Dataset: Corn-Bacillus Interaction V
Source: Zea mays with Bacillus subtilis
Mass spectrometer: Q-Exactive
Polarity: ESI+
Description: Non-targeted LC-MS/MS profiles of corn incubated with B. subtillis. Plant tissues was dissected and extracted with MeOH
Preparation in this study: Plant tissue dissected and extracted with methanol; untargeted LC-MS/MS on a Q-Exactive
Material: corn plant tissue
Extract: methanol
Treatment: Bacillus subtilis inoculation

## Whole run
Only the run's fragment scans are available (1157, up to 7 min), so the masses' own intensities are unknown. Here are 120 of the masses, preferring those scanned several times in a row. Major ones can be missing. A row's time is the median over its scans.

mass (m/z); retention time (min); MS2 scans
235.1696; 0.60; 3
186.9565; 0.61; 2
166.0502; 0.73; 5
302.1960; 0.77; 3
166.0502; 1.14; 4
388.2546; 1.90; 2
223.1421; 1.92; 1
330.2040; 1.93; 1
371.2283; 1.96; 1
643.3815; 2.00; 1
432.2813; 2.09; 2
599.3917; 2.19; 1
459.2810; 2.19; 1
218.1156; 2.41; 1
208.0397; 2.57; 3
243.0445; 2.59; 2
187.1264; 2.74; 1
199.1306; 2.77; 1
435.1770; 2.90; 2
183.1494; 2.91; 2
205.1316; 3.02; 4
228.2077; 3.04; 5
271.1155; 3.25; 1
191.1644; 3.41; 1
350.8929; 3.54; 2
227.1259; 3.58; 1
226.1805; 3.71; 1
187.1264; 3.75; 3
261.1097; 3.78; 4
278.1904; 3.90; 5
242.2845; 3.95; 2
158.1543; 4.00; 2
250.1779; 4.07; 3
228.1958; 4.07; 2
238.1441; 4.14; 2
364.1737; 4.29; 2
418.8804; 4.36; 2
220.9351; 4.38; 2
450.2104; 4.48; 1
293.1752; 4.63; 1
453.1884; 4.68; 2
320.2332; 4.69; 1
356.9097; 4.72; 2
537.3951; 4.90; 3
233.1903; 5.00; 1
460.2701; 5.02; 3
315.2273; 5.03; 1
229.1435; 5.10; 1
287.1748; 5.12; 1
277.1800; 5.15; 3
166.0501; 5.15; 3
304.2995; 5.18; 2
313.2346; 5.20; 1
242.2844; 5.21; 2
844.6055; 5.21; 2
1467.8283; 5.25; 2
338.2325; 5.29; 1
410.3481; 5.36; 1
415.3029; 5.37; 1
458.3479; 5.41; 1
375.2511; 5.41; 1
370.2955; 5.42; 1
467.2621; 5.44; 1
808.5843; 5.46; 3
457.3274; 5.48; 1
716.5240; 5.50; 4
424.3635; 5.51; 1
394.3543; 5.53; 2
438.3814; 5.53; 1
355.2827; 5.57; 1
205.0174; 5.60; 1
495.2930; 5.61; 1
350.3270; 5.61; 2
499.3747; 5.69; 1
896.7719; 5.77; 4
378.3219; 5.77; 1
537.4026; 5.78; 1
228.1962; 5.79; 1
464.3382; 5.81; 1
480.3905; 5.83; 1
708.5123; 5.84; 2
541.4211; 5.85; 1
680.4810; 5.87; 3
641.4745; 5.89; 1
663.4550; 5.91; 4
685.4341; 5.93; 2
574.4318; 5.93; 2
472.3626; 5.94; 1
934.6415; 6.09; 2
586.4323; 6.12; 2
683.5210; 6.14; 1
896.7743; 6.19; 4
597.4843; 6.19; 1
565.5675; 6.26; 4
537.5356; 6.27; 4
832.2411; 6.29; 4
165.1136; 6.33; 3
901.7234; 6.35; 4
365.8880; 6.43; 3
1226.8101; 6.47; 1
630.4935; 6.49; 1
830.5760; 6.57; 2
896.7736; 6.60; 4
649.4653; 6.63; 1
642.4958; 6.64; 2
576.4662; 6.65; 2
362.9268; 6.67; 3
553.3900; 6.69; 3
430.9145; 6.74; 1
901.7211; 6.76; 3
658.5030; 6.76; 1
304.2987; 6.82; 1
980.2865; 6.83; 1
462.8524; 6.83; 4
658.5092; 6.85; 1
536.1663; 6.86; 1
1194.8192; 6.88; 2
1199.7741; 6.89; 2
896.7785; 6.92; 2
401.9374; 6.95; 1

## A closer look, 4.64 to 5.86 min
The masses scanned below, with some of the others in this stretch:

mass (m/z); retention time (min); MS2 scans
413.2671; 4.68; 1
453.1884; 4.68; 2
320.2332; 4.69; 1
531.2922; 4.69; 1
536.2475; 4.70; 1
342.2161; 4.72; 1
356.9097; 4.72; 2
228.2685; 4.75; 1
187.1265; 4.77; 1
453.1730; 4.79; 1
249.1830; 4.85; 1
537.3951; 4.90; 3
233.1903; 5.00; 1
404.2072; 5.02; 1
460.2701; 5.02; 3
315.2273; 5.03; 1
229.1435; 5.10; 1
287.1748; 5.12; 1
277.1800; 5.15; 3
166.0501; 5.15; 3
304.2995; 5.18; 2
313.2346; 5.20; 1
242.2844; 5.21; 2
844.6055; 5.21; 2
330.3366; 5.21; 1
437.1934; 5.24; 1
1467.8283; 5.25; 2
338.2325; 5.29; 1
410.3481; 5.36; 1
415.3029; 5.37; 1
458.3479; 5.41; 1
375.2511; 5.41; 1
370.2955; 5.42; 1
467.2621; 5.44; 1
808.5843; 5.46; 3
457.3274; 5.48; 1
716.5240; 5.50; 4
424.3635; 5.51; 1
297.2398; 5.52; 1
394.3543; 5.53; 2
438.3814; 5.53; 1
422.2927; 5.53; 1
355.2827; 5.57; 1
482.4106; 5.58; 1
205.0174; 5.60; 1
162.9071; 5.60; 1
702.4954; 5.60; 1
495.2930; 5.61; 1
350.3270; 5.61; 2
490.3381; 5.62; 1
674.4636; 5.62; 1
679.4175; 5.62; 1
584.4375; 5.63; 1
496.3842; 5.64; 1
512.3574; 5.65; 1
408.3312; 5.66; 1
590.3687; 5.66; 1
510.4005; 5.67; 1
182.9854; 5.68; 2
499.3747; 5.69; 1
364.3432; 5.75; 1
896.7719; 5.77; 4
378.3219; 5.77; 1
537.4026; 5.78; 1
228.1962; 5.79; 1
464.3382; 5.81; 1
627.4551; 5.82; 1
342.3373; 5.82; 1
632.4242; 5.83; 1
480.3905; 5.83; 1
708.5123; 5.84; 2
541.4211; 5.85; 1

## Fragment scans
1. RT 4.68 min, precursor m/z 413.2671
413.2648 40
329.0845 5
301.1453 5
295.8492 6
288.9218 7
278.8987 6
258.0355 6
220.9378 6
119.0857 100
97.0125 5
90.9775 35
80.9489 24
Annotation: [M+Na]+ of C24H38O4; a weak lead is 7alpha-hydroxy-3-oxo-5beta-cholan-24-oate, CC(CCC(=O)O)C1CCC2C3C(O)CC4CC(=O)CCC4(C)C3CCC12C or something close to it. This scan alone may not settle the call.
Peak assignments: 119.0857: C9H11+ | 413.2648: C24H38NaO4+ precursor
Candidates for C24H38O4 [M+Na]+, with the chance of each: 7alpha-hydroxy-3-oxo-5beta-cholan-24-oate, CC(CCC(=O)O)C1CCC2C3C(O)CC4CC(=O)CCC4(C)C3CCC12C, p=0.19 | CC(CCC(=O)O)C1CCC2C3CC(=O)C4CC(O)CCC4(C)C3CCC12C, p=0.12 | Apocholic acid, CC(CCC(=O)O)C1CCC2=C3CCC4CC(O)CCC4(C)C3CC(O)C21C, p=0.10 | 3beta-Hydroxy-11-oxo-5beta-cholan-24-oic Acid, CC(CCC(=O)O)C1CCC2C3CCC4CC(O)CCC4(C)C3C(=O)CC12C, p=0.05 | none of these, p=0.54

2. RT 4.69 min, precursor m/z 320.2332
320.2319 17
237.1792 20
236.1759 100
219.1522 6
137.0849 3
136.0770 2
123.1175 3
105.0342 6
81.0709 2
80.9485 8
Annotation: Formula candidates: C18H30N3O2+ 0.22.

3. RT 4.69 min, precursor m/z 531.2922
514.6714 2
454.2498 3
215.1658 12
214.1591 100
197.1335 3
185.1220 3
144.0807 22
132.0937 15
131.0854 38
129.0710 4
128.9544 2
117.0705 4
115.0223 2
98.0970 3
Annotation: Unknown.

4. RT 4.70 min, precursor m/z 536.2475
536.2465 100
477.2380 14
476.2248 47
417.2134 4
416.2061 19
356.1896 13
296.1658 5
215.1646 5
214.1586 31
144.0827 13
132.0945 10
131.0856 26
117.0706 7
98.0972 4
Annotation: Precursor loses C2H4O2 to 476.2248.

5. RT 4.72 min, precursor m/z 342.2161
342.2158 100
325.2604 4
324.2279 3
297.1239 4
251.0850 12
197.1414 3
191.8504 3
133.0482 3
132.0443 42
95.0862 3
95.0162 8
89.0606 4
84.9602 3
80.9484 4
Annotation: No confident match or formula.

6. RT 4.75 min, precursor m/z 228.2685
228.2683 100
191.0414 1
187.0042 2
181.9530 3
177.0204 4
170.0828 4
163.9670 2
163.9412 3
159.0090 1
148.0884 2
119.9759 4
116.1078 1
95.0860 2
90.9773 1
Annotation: Best ion formula, uncertain: C15H34N+. This scan alone may not settle the call.

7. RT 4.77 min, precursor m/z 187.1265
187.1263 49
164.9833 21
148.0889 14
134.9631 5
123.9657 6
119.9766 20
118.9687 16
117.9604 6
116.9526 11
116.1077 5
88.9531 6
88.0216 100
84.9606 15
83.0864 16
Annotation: Best ion formula, uncertain: C9H19N2S+.
Peak assignments: 83.0864: C6H11+ | 88.0216: C3H6NS+ | 187.1263: C9H19N2S+ precursor
Candidates for C9H18N2S [M+H]+, with the chance of each: 3-cyclohexyl-1,1-dimethylthiourea, CN(C)C(=S)NC1CCCCC1, p=0.34 | none of these, p=0.66

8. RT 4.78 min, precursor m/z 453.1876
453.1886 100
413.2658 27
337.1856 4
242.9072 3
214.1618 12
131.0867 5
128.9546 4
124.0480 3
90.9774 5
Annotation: Composition C24H30NaO7+; not identified further. This ion alone may not settle the call.

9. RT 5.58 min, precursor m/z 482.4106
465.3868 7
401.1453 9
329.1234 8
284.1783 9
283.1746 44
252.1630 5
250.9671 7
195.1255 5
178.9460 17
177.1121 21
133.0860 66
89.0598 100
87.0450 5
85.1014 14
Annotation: No annotation.

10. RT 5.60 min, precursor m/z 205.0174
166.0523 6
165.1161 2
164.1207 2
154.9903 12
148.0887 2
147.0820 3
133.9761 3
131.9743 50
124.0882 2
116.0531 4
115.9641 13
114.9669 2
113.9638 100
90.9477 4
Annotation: Reads as inorganic or metal-containing ion.

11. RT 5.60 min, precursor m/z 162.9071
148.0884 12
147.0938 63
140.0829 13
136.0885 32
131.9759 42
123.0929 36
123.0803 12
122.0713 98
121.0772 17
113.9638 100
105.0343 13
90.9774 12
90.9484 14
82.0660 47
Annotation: Not annotated.

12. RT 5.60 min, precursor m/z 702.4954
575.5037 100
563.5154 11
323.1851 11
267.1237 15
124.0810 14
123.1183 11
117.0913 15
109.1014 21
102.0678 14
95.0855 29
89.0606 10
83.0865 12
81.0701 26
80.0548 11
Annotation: Formula candidates: C41H68NO8+ 0.55. The first would be C41H67NO8 as [M+H]+. Under C41H68NO8+: peaks explained: 323.1851 C18H27O5+, 267.1237 C14H19O5+, 117.0913 C6H13O2+, 109.1014 C8H13+, 95.0855 C7H11+, 83.0865 C6H11+, 81.0701 C6H9+.

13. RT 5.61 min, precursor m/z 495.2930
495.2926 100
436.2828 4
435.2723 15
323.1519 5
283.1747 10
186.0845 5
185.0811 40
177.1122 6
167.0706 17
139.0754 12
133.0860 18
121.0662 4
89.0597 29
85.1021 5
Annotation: Best ion formula, uncertain: C25H44NaO8+. This scan alone may not settle the call.
Peak assignments: 85.1021: C6H13+ | 89.0597: C4H9O2+ | 133.0860: C6H13O3+ | 139.0754: C8H11O2+ | 167.0706: C9H11O3+ | 177.1122: C8H17O4+ | 185.0811: C9H13O4+ | 283.1747: C12H27O7+ | 435.2723: C23H40NaO6+ | 495.2926: C25H44NaO8+ precursor

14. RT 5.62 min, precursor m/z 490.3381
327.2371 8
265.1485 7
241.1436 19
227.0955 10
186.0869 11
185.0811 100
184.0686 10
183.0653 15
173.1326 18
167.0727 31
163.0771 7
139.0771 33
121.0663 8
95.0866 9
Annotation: Composition C25H48NO8+; not identified further. Likely class: Carboxylic acids and derivatives. This scan alone may not settle the call.
Peak assignments: 95.0866: C7H11+ | 167.0727: C12H9N+• | 173.1326: C13H17+ | 183.0653: C9H11O4+ | 185.0811: C9H13O4+ | 227.0955: C14H13NO2+• | 241.1436: C13H21O4+

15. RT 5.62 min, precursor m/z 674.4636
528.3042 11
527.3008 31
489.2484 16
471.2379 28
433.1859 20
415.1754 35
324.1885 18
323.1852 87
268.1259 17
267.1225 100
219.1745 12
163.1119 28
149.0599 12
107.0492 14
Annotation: [M+NH4]+ of C39H60O8, probably CC(C)(C)c1cc(CCC(=O)OCC(CO)(CO)COC(=O)CCc2cc(C(C)(C)C)c(O)c(C(C)(C)C)c2)cc(C(C)(C)C)c1O. Likely class: Benzene and substituted derivatives.
Peak assignments: 107.0492: C7H7O+ hydroxybenzyl | 149.0599: C9H9O2+ | 163.1119: C11H15O+ | 219.1745: C15H23O+ | 267.1225: C14H19O5+ | 323.1852: C18H27O5+ | 433.1859: C23H29O8+ | 489.2484: C27H37O8+
Candidates for C39H60O8 [M+NH4]+, with the chance of each: CC(C)(C)c1cc(CCC(=O)OCC(CO)(CO)COC(=O)CCc2cc(C(C)(C)C)c(O)c(C(C)(C)C)c2)cc(C(C)(C)C)c1O, p=0.76 | none of these, p=0.24

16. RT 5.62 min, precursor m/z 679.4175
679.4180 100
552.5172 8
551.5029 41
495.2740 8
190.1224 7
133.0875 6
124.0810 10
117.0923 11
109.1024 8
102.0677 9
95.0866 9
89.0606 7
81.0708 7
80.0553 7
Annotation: Elutes with scan 15, and the two masses fit one molecule, C39H60O8, as [M+NH4]+ there and [M+Na]+ here. That would make the ion C39H60NaO8+.

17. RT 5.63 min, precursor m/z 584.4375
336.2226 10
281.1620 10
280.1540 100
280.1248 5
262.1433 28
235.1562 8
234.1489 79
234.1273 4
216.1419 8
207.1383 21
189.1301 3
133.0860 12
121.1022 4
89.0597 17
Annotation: Composition C29H62NO10+; not identified further. This scan alone may not settle the call.
Peak assignments: 89.0597: C4H9O2+ | 133.0860: C6H13O3+ | 207.1383: C13H19O2+ | 234.1489: C14H20NO2+ | 262.1433: C15H20NO3+ | 280.1540: C15H22NO4+

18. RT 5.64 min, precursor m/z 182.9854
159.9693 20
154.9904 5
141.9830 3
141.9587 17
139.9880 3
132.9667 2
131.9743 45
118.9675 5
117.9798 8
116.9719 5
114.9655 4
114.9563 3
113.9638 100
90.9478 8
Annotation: Reads as inorganic or metal-containing ion.

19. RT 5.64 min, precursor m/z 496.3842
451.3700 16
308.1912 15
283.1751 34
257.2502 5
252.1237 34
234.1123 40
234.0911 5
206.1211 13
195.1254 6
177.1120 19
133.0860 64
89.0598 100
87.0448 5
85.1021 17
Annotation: Best ion formula, uncertain: C25H54NO8+. This scan alone may not settle the call.
Peak assignments: 85.1021: C6H13+ | 87.0448: C4H7O2+ | 89.0598: C4H9O2+ | 133.0860: C6H13O3+ | 177.1120: C8H17O4+ | 283.1751: C12H27O7+
Candidates for C25H50O8 [M+NH4]+, with the chance of each: CCCCCCCCCCCCOCCOCCOCCOCCOCCOCCOC=O (in silico), p=0.10 | none of these, p=0.90

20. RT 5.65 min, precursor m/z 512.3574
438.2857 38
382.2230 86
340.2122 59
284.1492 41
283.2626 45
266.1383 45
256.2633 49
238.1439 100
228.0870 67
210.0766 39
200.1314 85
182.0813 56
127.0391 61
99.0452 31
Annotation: Best ion formula, uncertain: C28H50NO7+.
Peak assignments: 127.0391: C6H7O3+ | 182.0813: C9H12NO3+ | 210.0766: C10H12NO4+ | 228.0870: C10H14NO5+ | 238.1439: C13H20NO3+ | 256.2633: C16H34NO+ | 266.1383: C14H20NO4+ | 283.2626: C18H35O2+ | 284.1492: C14H22NO5+ | 340.2122: C18H30NO5+ | 382.2230: C20H32NO6+ | 438.2857: C24H40NO6+

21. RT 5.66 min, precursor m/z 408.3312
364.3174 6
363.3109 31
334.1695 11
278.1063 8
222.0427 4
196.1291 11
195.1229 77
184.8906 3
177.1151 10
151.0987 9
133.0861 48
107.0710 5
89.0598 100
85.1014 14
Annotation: [M+NH4]+ of C21H42O6; a weak lead is 2-[2-[2-(2-dodecoxyethoxy)ethoxy]ethoxy]ethyl formate, CCCCCCCCCCCCOCCOCCOCCOCCOC=O or something close to it. Likely class: Carboxylic acids and derivatives.
Peak assignments: 85.1014: C6H13+ | 107.0710: C4H11O3+ | 195.1229: C8H19O5+ | 363.3109: C20H43O5+

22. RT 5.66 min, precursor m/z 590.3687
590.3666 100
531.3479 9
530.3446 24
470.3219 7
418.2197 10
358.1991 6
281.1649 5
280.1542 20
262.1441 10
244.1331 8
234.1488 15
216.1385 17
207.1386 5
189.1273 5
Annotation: Precursor loses C2H4O2 to 530.3446.

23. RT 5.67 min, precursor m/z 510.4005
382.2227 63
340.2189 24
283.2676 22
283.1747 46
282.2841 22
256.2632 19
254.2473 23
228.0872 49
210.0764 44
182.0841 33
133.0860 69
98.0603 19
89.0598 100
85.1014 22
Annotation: Best ion formula, uncertain: C26H56NO8+. This scan alone may not settle the call.

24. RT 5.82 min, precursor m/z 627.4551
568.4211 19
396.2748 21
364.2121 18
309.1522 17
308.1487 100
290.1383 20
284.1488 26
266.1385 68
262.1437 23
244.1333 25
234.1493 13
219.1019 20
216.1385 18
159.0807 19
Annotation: C34H63N2O8+; most likely C34H59NO8 as [M+NH4]+. No structure assigned.
Peak assignments: 159.0807: C11H11O+ | 216.1385: C14H18NO+ | 219.1019: C13H15O3+ | 234.1493: C14H20NO2+ | 244.1333: C15H18NO2+ | 262.1437: C15H20NO3+ | 266.1385: C14H20NO4+ | 284.1488: C14H22NO5+ | 290.1383: C16H20NO4+ | 308.1487: C16H22NO5+ | 396.2748: C22H38NO5+ | 568.4211: C32H58NO7+

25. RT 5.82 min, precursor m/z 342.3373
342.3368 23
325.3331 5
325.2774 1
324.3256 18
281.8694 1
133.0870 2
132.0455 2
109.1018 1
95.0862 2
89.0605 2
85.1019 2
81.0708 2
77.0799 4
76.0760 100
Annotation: [M+H]+ of C21H43NO2; a weak lead is N-(2-hydroxypropyl)octadecanamide, CCCCCCCCCCCCCCCCCC(=O)NCC(C)O or something close to it. Likely class: Fatty Acyls.
Peak assignments: 76.0760: C3H10NO+ | 324.3256: C21H42NO+ | 342.3368: C21H44NO2+ precursor

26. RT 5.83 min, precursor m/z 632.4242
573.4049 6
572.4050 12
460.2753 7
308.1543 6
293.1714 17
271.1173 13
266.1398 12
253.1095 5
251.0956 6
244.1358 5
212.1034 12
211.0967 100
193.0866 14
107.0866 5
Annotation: Precursor loses C2H4O2 to 572.4050.

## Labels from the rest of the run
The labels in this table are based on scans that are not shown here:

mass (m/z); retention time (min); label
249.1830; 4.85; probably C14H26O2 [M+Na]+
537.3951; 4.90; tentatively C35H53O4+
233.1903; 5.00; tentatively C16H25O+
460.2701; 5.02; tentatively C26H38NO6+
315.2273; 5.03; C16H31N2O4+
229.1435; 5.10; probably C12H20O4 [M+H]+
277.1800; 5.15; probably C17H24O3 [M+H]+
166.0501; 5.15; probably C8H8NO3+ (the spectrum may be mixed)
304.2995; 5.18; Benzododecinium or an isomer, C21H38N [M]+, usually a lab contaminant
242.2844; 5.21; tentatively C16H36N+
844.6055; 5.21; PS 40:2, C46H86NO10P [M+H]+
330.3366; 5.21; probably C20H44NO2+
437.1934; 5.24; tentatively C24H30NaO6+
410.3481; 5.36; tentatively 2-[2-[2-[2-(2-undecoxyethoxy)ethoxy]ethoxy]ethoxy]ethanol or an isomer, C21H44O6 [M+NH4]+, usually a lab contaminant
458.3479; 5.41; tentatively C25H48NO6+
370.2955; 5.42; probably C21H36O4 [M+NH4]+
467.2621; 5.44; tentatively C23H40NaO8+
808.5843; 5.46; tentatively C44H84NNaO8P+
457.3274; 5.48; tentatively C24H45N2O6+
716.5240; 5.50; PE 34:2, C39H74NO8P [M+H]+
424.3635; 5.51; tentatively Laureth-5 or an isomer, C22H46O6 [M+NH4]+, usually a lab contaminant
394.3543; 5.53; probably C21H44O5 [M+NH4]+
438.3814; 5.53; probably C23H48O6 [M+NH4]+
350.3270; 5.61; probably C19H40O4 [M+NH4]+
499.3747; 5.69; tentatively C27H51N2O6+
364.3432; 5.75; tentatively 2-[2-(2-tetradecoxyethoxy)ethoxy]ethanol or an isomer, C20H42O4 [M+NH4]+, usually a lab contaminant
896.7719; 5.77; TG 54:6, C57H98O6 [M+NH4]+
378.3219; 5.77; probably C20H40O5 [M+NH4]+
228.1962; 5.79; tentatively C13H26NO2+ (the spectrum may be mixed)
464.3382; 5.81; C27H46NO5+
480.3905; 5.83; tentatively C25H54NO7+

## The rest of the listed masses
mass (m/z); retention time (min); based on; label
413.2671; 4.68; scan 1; tentatively 7alpha-hydroxy-3-oxo-5beta-cholan-24-oate or an isomer, C24H38O4 [M+Na]+
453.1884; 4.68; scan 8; probably C24H30NaO7+
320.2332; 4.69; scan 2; unknown
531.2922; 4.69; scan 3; unknown
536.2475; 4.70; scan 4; unknown
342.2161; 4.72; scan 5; unknown
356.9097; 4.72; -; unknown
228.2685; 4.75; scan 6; tentatively C15H34N+
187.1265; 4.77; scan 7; tentatively C9H19N2S+
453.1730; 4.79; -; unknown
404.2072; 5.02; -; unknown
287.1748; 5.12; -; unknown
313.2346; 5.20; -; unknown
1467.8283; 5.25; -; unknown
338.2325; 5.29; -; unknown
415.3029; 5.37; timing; probably [M+Na]+ of the molecule that gives 410.3481 (C21H44O6), usually a lab contaminant
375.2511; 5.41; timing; probably [M+Na]+ of the molecule that gives 370.2955 (C21H36O4)
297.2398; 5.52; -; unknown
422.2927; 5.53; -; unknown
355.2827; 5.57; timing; probably [M+Na]+ of the molecule that gives 350.3270 (C19H40O4)
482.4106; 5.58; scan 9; unknown
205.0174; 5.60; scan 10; probably an inorganic or metal-containing ion
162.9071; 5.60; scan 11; unknown
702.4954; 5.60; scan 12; unknown
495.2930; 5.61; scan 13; tentatively C25H44NaO8+
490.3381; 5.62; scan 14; probably C25H48NO8+
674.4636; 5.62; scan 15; likely CC(C)(C)c1cc(CCC(=O)OCC(CO)(CO)COC(=O)CCc2cc(C(C)(C)C)c(O)c(C(C)(C)C)c2)cc(C(C)(C)C)c1O, C39H60O8 [M+NH4]+, usually a lab contaminant
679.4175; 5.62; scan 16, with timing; probably [M+Na]+ of the molecule that gives 674.4636 (C39H60O8), usually a lab contaminant
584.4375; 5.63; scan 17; probably C29H62NO10+
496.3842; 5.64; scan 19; tentatively C25H54NO8+
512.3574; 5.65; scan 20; tentatively C28H50NO7+
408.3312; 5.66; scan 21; tentatively 2-[2-[2-(2-dodecoxyethoxy)ethoxy]ethoxy]ethyl formate or an isomer, C21H42O6 [M+NH4]+, usually a lab contaminant
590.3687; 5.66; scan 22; unknown
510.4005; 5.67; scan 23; tentatively C26H56NO8+
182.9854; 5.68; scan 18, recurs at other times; probably an inorganic or metal-containing ion (perhaps background, or a peak's tail)
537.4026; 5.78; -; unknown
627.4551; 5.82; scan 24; probably C34H59NO8 [M+NH4]+
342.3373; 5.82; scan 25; tentatively N-(2-hydroxypropyl)octadecanamide or an isomer, C21H43NO2 [M+H]+
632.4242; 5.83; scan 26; unknown
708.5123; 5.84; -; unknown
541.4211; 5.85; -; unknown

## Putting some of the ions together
- At 5.36 min, 2 masses probably come from one molecule, tentatively 2-[2-[2-[2-(2-undecoxyethoxy)ethoxy]ethoxy]ethoxy]ethanol or an isomer (C21H44O6), usually a lab contaminant: 410.3481 [M+NH4]+ and 415.3029 [M+Na]+.
- At 5.42 min, 2 masses probably come from one molecule, C21H36O4: 370.2955 [M+NH4]+ and 375.2511 [M+Na]+.
- At 5.61 min, 2 masses probably come from one molecule, C19H40O4: 350.3270 [M+NH4]+ and 355.2827 [M+Na]+.
- At 5.62 min, 2 masses probably come from one molecule, likely CC(C)(C)c1cc(CCC(=O)OCC(CO)(CO)COC(=O)CCc2cc(C(C)(C)C)c(O)c(C(C)(C)C)c2)cc(C(C)(C)C)c1O (C39H60O8), usually a lab contaminant: 674.4636 [M+NH4]+ and 679.4175 [M+Na]+.